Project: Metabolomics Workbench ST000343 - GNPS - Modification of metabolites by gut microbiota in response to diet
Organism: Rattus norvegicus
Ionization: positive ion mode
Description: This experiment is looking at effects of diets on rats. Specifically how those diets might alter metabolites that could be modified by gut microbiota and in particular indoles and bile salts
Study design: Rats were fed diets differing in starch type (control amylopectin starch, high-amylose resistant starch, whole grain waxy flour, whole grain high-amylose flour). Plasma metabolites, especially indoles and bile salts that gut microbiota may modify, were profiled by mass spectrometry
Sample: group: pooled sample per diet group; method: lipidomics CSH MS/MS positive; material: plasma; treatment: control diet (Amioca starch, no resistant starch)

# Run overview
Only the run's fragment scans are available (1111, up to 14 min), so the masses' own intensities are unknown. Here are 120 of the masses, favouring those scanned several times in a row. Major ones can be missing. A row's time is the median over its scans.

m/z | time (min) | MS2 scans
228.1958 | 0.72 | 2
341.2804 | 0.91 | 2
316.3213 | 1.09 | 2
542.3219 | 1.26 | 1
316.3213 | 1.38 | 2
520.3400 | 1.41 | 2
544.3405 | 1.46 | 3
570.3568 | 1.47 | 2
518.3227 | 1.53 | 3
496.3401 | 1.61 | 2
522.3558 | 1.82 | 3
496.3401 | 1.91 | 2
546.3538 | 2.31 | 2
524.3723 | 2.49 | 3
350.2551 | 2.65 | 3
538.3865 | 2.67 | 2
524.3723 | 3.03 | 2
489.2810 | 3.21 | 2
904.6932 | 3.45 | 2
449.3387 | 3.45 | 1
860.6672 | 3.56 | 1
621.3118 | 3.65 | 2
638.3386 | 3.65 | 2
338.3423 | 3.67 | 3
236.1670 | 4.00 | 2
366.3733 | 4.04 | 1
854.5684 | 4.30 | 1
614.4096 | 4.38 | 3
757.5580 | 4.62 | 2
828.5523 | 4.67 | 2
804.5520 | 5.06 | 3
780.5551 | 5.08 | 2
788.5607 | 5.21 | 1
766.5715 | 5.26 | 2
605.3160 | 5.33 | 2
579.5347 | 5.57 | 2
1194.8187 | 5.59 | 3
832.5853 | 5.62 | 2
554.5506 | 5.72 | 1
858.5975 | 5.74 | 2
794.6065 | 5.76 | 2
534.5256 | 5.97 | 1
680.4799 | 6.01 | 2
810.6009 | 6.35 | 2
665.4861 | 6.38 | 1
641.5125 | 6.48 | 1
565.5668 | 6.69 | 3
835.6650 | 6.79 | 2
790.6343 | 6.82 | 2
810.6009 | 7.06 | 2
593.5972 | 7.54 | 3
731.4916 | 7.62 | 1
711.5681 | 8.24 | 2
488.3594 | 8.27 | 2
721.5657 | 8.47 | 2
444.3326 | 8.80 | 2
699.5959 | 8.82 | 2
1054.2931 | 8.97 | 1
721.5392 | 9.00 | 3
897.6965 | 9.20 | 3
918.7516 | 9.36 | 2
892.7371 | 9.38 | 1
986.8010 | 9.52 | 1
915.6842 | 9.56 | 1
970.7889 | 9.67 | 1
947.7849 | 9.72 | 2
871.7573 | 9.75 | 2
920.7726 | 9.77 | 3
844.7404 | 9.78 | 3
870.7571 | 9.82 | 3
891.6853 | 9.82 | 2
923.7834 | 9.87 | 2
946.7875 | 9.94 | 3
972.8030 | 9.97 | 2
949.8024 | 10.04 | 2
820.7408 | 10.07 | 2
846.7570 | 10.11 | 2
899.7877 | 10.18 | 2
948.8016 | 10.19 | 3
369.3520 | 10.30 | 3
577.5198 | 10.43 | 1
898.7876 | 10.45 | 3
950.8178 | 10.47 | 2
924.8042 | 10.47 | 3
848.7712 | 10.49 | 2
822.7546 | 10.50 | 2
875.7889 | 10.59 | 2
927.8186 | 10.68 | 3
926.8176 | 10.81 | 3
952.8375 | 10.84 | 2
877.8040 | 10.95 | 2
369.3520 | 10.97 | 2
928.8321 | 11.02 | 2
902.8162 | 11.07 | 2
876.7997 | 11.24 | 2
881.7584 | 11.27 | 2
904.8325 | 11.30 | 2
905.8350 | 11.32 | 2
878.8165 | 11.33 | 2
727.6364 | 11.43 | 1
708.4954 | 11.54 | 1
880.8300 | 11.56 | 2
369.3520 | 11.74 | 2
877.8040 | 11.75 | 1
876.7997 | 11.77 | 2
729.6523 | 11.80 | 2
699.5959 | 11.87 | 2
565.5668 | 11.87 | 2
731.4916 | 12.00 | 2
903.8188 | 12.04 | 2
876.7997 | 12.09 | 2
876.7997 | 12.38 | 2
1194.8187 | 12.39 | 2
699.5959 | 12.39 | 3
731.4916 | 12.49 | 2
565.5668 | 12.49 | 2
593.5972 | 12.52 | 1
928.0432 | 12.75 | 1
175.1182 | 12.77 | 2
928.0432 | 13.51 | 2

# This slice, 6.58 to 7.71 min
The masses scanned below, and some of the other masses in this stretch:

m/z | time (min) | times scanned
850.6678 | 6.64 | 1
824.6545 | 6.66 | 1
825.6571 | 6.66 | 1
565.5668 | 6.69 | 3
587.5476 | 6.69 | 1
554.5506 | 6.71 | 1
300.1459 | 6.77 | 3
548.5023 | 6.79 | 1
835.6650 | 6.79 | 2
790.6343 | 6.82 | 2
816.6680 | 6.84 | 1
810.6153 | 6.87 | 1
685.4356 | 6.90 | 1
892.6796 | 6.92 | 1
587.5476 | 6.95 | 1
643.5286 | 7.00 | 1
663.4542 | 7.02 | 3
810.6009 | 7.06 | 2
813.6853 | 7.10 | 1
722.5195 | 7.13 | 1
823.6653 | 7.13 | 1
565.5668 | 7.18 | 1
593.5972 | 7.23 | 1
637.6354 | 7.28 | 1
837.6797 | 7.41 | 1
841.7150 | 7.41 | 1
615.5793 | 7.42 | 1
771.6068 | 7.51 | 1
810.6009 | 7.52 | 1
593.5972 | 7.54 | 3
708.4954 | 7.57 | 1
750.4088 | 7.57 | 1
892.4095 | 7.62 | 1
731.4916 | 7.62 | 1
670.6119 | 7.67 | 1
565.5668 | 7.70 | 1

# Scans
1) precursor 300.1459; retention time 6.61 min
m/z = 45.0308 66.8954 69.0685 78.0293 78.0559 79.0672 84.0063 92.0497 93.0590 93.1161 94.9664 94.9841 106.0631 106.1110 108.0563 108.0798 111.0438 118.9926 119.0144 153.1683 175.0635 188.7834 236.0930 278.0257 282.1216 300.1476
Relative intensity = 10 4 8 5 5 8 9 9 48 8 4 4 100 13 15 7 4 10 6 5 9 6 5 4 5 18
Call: Fragments with one fitting formula: 108.0798 C7H10N+, 92.0497 C6H6N+.

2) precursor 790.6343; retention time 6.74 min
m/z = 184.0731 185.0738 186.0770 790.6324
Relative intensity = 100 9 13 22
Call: [M+H]+ of PC 36:0, C44H88NO8P (rule-based lipid annotation).
Peaks: 184.0731: C5H15NO4P+ | 790.6324: C44H89NO8P+ (precursor)

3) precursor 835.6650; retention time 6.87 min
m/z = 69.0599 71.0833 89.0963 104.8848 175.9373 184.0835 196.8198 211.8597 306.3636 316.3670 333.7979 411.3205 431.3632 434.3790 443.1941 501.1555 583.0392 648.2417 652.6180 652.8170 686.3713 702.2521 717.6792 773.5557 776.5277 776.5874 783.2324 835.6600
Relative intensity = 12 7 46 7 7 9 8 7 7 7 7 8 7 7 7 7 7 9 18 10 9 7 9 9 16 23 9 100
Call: Tentative composition C47H93N2NaO6P+. This scan alone may not settle the call.

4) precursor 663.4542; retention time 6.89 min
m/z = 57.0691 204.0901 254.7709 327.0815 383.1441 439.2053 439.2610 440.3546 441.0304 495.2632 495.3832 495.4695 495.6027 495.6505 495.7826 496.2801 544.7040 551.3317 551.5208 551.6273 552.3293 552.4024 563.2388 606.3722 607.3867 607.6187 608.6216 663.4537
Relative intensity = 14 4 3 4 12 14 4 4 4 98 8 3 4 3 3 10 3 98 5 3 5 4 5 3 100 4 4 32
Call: Composition C42H64O4P+; not identified further. This scan alone may not settle the call.

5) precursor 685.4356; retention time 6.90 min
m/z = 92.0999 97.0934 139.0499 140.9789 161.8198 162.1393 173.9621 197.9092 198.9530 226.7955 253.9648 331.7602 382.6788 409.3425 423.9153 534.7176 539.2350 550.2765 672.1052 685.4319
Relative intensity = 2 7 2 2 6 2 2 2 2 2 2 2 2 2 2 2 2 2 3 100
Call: Composition C42H63NaO4P+; not identified further. This ion alone may not settle the call.

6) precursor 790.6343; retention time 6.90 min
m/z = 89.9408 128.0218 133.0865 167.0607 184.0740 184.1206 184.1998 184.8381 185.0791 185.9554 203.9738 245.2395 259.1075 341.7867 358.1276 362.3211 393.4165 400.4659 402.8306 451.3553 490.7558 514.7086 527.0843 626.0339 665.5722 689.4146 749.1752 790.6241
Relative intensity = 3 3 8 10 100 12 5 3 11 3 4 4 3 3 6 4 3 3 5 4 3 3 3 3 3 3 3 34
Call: PC 36:0, C44H88NO8P, [M+H]+; phosphatidylcholine by its class-specific fragments. Only the total of carbons and double bonds is known.

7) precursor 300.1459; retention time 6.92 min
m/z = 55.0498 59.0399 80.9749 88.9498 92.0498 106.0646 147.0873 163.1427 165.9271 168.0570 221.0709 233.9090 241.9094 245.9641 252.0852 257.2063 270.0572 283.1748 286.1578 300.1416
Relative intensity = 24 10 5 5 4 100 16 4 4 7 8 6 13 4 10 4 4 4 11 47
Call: Fragments with one fitting formula: 106.0646 C7H8N+.

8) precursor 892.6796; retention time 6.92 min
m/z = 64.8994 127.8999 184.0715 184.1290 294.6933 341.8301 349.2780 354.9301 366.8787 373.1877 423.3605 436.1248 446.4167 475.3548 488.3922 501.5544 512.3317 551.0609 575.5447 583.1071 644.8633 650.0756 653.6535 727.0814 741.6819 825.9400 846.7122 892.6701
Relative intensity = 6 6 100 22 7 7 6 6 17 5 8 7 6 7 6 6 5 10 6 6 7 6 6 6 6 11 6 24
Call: Fragments are those of a phosphatidylcholine. Mass fits PC 44:5, C52H94NO8P, as [M+H]+.
Peaks: 423.3605: C30H47O+ | 512.3317: C24H51NO8P+ | 892.6701: C52H95NO8P+ (precursor)

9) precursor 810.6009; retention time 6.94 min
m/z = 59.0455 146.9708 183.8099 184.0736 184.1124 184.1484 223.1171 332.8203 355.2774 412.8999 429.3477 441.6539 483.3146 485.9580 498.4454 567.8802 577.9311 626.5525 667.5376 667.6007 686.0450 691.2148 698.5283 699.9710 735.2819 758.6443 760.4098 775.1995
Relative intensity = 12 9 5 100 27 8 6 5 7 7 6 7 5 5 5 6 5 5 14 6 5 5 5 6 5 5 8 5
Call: [M+H]+ of PC 38:4, C46H84NO8P (rule-based lipid annotation).
Peaks: 184.0736: C5H15NO4P+ | 184.1124: C13H14N+ | 429.3477: C25H50O3P+ | 667.6007: C45H79O3+

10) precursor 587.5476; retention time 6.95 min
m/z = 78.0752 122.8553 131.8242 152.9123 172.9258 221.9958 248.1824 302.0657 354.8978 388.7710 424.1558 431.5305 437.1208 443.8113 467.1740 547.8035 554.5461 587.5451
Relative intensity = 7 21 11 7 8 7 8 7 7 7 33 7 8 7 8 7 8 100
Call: Tentative composition C36H72N2NaO2+. This ion alone may not settle the call.

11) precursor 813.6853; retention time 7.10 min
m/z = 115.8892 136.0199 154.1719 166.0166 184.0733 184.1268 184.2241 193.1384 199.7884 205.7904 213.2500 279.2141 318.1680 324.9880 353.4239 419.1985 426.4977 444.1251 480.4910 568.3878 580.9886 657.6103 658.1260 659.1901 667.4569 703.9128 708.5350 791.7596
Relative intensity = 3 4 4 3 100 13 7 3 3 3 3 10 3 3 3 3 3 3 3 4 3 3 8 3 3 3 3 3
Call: SM 42:2;O2, C47H93N2O6P, [M+H]+; sphingomyelin by its class-specific fragments.
Peaks: 184.0733: C5H15NO4P+

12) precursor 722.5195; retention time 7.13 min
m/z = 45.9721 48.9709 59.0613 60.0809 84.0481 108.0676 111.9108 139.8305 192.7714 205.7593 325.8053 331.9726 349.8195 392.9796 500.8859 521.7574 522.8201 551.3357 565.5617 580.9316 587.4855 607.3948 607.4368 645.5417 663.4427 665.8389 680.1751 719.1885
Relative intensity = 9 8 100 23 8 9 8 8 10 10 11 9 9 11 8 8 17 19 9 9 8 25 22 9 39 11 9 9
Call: Losses from the precursor: C3H9N to 663.4427. Fragments with one fitting formula: 60.0809 C3H10N+.

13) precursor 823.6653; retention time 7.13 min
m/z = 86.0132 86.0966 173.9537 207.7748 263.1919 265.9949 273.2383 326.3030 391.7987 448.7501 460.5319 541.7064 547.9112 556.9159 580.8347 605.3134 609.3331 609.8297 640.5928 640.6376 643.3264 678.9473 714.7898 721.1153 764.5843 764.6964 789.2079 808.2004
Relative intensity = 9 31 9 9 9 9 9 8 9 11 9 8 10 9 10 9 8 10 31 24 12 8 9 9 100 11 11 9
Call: Tentative composition C46H93N2NaO6P+.

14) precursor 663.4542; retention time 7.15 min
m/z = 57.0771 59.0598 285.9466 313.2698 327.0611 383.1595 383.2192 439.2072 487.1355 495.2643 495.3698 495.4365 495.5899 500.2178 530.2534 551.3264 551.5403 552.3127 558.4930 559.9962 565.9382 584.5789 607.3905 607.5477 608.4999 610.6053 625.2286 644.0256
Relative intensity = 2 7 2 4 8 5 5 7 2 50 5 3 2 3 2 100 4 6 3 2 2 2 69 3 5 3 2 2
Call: [M+H]+ of C42H63O4P, probably Tris(2,4-di-tert-butylphenyl)phosphate, CC(C)(C)c1ccc(OP(=O)(Oc2ccc(C(C)(C)C)cc2C(C)(C)C)Oc2ccc(C(C)(C)C)cc2C(C)(C)C)c(C(C)(C)C)c1. This scan alone may not settle the call. Estimated probability 0.74.
Peaks: 495.2643: C30H40O4P+ | 551.3264: C34H48O4P+ | 607.3905: C38H56O4P+ (loss of C4H8)
Chance of each structure for C42H63O4P [M+H]+: Tris(2,4-di-tert-butylphenyl)phosphate, CC(C)(C)c1ccc(OP(=O)(Oc2ccc(C(C)(C)C)cc2C(C)(C)C)Oc2ccc(C(C)(C)C)cc2C(C)(C)C)c(C(C)(C)C)c1 (74%) | tris(3,5-ditert-butylphenyl) phosphate, CC(C)(C)c1cc(OP(=O)(Oc2cc(C(C)(C)C)cc(C(C)(C)C)c2)Oc2cc(C(C)(C)C)cc(C(C)(C)C)c2)cc(C(C)(C)C)c1 (4%) | other (22%)

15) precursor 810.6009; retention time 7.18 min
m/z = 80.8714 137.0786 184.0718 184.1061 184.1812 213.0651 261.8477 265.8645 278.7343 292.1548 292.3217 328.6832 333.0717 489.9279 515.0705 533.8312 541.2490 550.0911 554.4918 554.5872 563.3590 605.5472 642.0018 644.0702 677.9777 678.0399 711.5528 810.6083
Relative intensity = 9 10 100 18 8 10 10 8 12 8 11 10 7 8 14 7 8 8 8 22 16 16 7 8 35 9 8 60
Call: [M+H]+ of PC 38:4, C46H84NO8P (rule-based lipid annotation).
Peaks: 184.0718: C5H15NO4P+ | 333.0717: C13H18O8P+ | 554.4918: C37H64NO2+ | 554.5872: C36H76NO2+ | 605.5472: C39H73O4+

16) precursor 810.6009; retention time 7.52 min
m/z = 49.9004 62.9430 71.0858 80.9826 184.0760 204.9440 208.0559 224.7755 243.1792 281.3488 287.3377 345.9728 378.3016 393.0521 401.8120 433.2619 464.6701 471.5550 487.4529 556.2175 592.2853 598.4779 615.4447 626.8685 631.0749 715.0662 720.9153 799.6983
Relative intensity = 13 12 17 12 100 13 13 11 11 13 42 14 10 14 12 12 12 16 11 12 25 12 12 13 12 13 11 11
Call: Ion C46H85NO8P+, likely [M+H]+ of C46H84NO8P; structure open. Much of the strong signal is not assigned to this ion.

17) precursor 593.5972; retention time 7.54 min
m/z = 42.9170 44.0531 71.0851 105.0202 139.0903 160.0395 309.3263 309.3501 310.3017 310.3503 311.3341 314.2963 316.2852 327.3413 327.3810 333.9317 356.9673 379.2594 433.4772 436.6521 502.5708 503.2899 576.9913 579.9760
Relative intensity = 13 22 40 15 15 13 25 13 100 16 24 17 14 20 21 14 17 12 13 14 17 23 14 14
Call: Tentative composition C38H77N2O2+. This scan alone may not settle the call. Much of the strong signal is not assigned to this ion.

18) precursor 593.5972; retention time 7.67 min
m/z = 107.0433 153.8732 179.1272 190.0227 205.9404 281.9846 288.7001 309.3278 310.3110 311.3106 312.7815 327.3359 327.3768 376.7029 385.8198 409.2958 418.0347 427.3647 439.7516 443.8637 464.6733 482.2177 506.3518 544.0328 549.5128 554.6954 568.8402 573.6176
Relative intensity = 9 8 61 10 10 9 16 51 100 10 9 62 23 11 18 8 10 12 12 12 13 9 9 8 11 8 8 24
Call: Tentative composition C38H77N2O2+.

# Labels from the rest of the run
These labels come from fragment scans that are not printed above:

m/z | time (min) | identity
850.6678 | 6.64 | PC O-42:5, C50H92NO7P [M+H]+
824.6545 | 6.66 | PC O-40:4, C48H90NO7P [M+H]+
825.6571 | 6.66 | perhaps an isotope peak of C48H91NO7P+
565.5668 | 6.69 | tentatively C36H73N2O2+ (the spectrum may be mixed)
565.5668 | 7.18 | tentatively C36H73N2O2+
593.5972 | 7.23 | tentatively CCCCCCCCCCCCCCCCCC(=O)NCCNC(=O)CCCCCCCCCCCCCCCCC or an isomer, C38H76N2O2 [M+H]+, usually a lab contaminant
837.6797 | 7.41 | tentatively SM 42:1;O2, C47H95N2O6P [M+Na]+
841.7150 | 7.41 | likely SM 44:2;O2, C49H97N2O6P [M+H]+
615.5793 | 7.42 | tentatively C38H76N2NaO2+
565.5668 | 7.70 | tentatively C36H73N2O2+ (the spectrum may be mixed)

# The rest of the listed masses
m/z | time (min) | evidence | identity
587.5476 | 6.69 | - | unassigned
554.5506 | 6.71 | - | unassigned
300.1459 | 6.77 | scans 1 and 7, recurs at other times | unassigned (perhaps background, or a peak's tail)
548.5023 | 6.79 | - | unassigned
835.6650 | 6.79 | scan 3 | tentatively C47H93N2NaO6P+
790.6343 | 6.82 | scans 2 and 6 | PC 36:0, C44H88NO8P [M+H]+
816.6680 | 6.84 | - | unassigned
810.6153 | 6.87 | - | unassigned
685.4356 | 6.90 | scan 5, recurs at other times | probably C42H63NaO4P+ (perhaps background, or a peak's tail)
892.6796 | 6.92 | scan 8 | PC 44:5, C52H94NO8P [M+H]+
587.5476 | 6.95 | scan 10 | tentatively C36H72N2NaO2+
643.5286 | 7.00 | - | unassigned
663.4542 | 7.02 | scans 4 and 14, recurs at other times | likely Tris(2,4-di-tert-butylphenyl)phosphate, C42H63O4P [M+H]+, usually a lab contaminant (perhaps background, or a peak's tail)
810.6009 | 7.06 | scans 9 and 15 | PC 38:4, C46H84NO8P [M+H]+
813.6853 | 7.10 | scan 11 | SM 42:2;O2, C47H93N2O6P [M+H]+
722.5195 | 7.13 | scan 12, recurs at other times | unassigned (perhaps background, or a peak's tail)
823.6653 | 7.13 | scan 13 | tentatively C46H93N2NaO6P+
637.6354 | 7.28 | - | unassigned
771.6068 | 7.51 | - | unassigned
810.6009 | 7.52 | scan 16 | probably C46H84NO8P [M+H]+ (the spectrum may be mixed)
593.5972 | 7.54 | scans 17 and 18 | tentatively C38H77N2O2+ (the spectrum may be mixed)
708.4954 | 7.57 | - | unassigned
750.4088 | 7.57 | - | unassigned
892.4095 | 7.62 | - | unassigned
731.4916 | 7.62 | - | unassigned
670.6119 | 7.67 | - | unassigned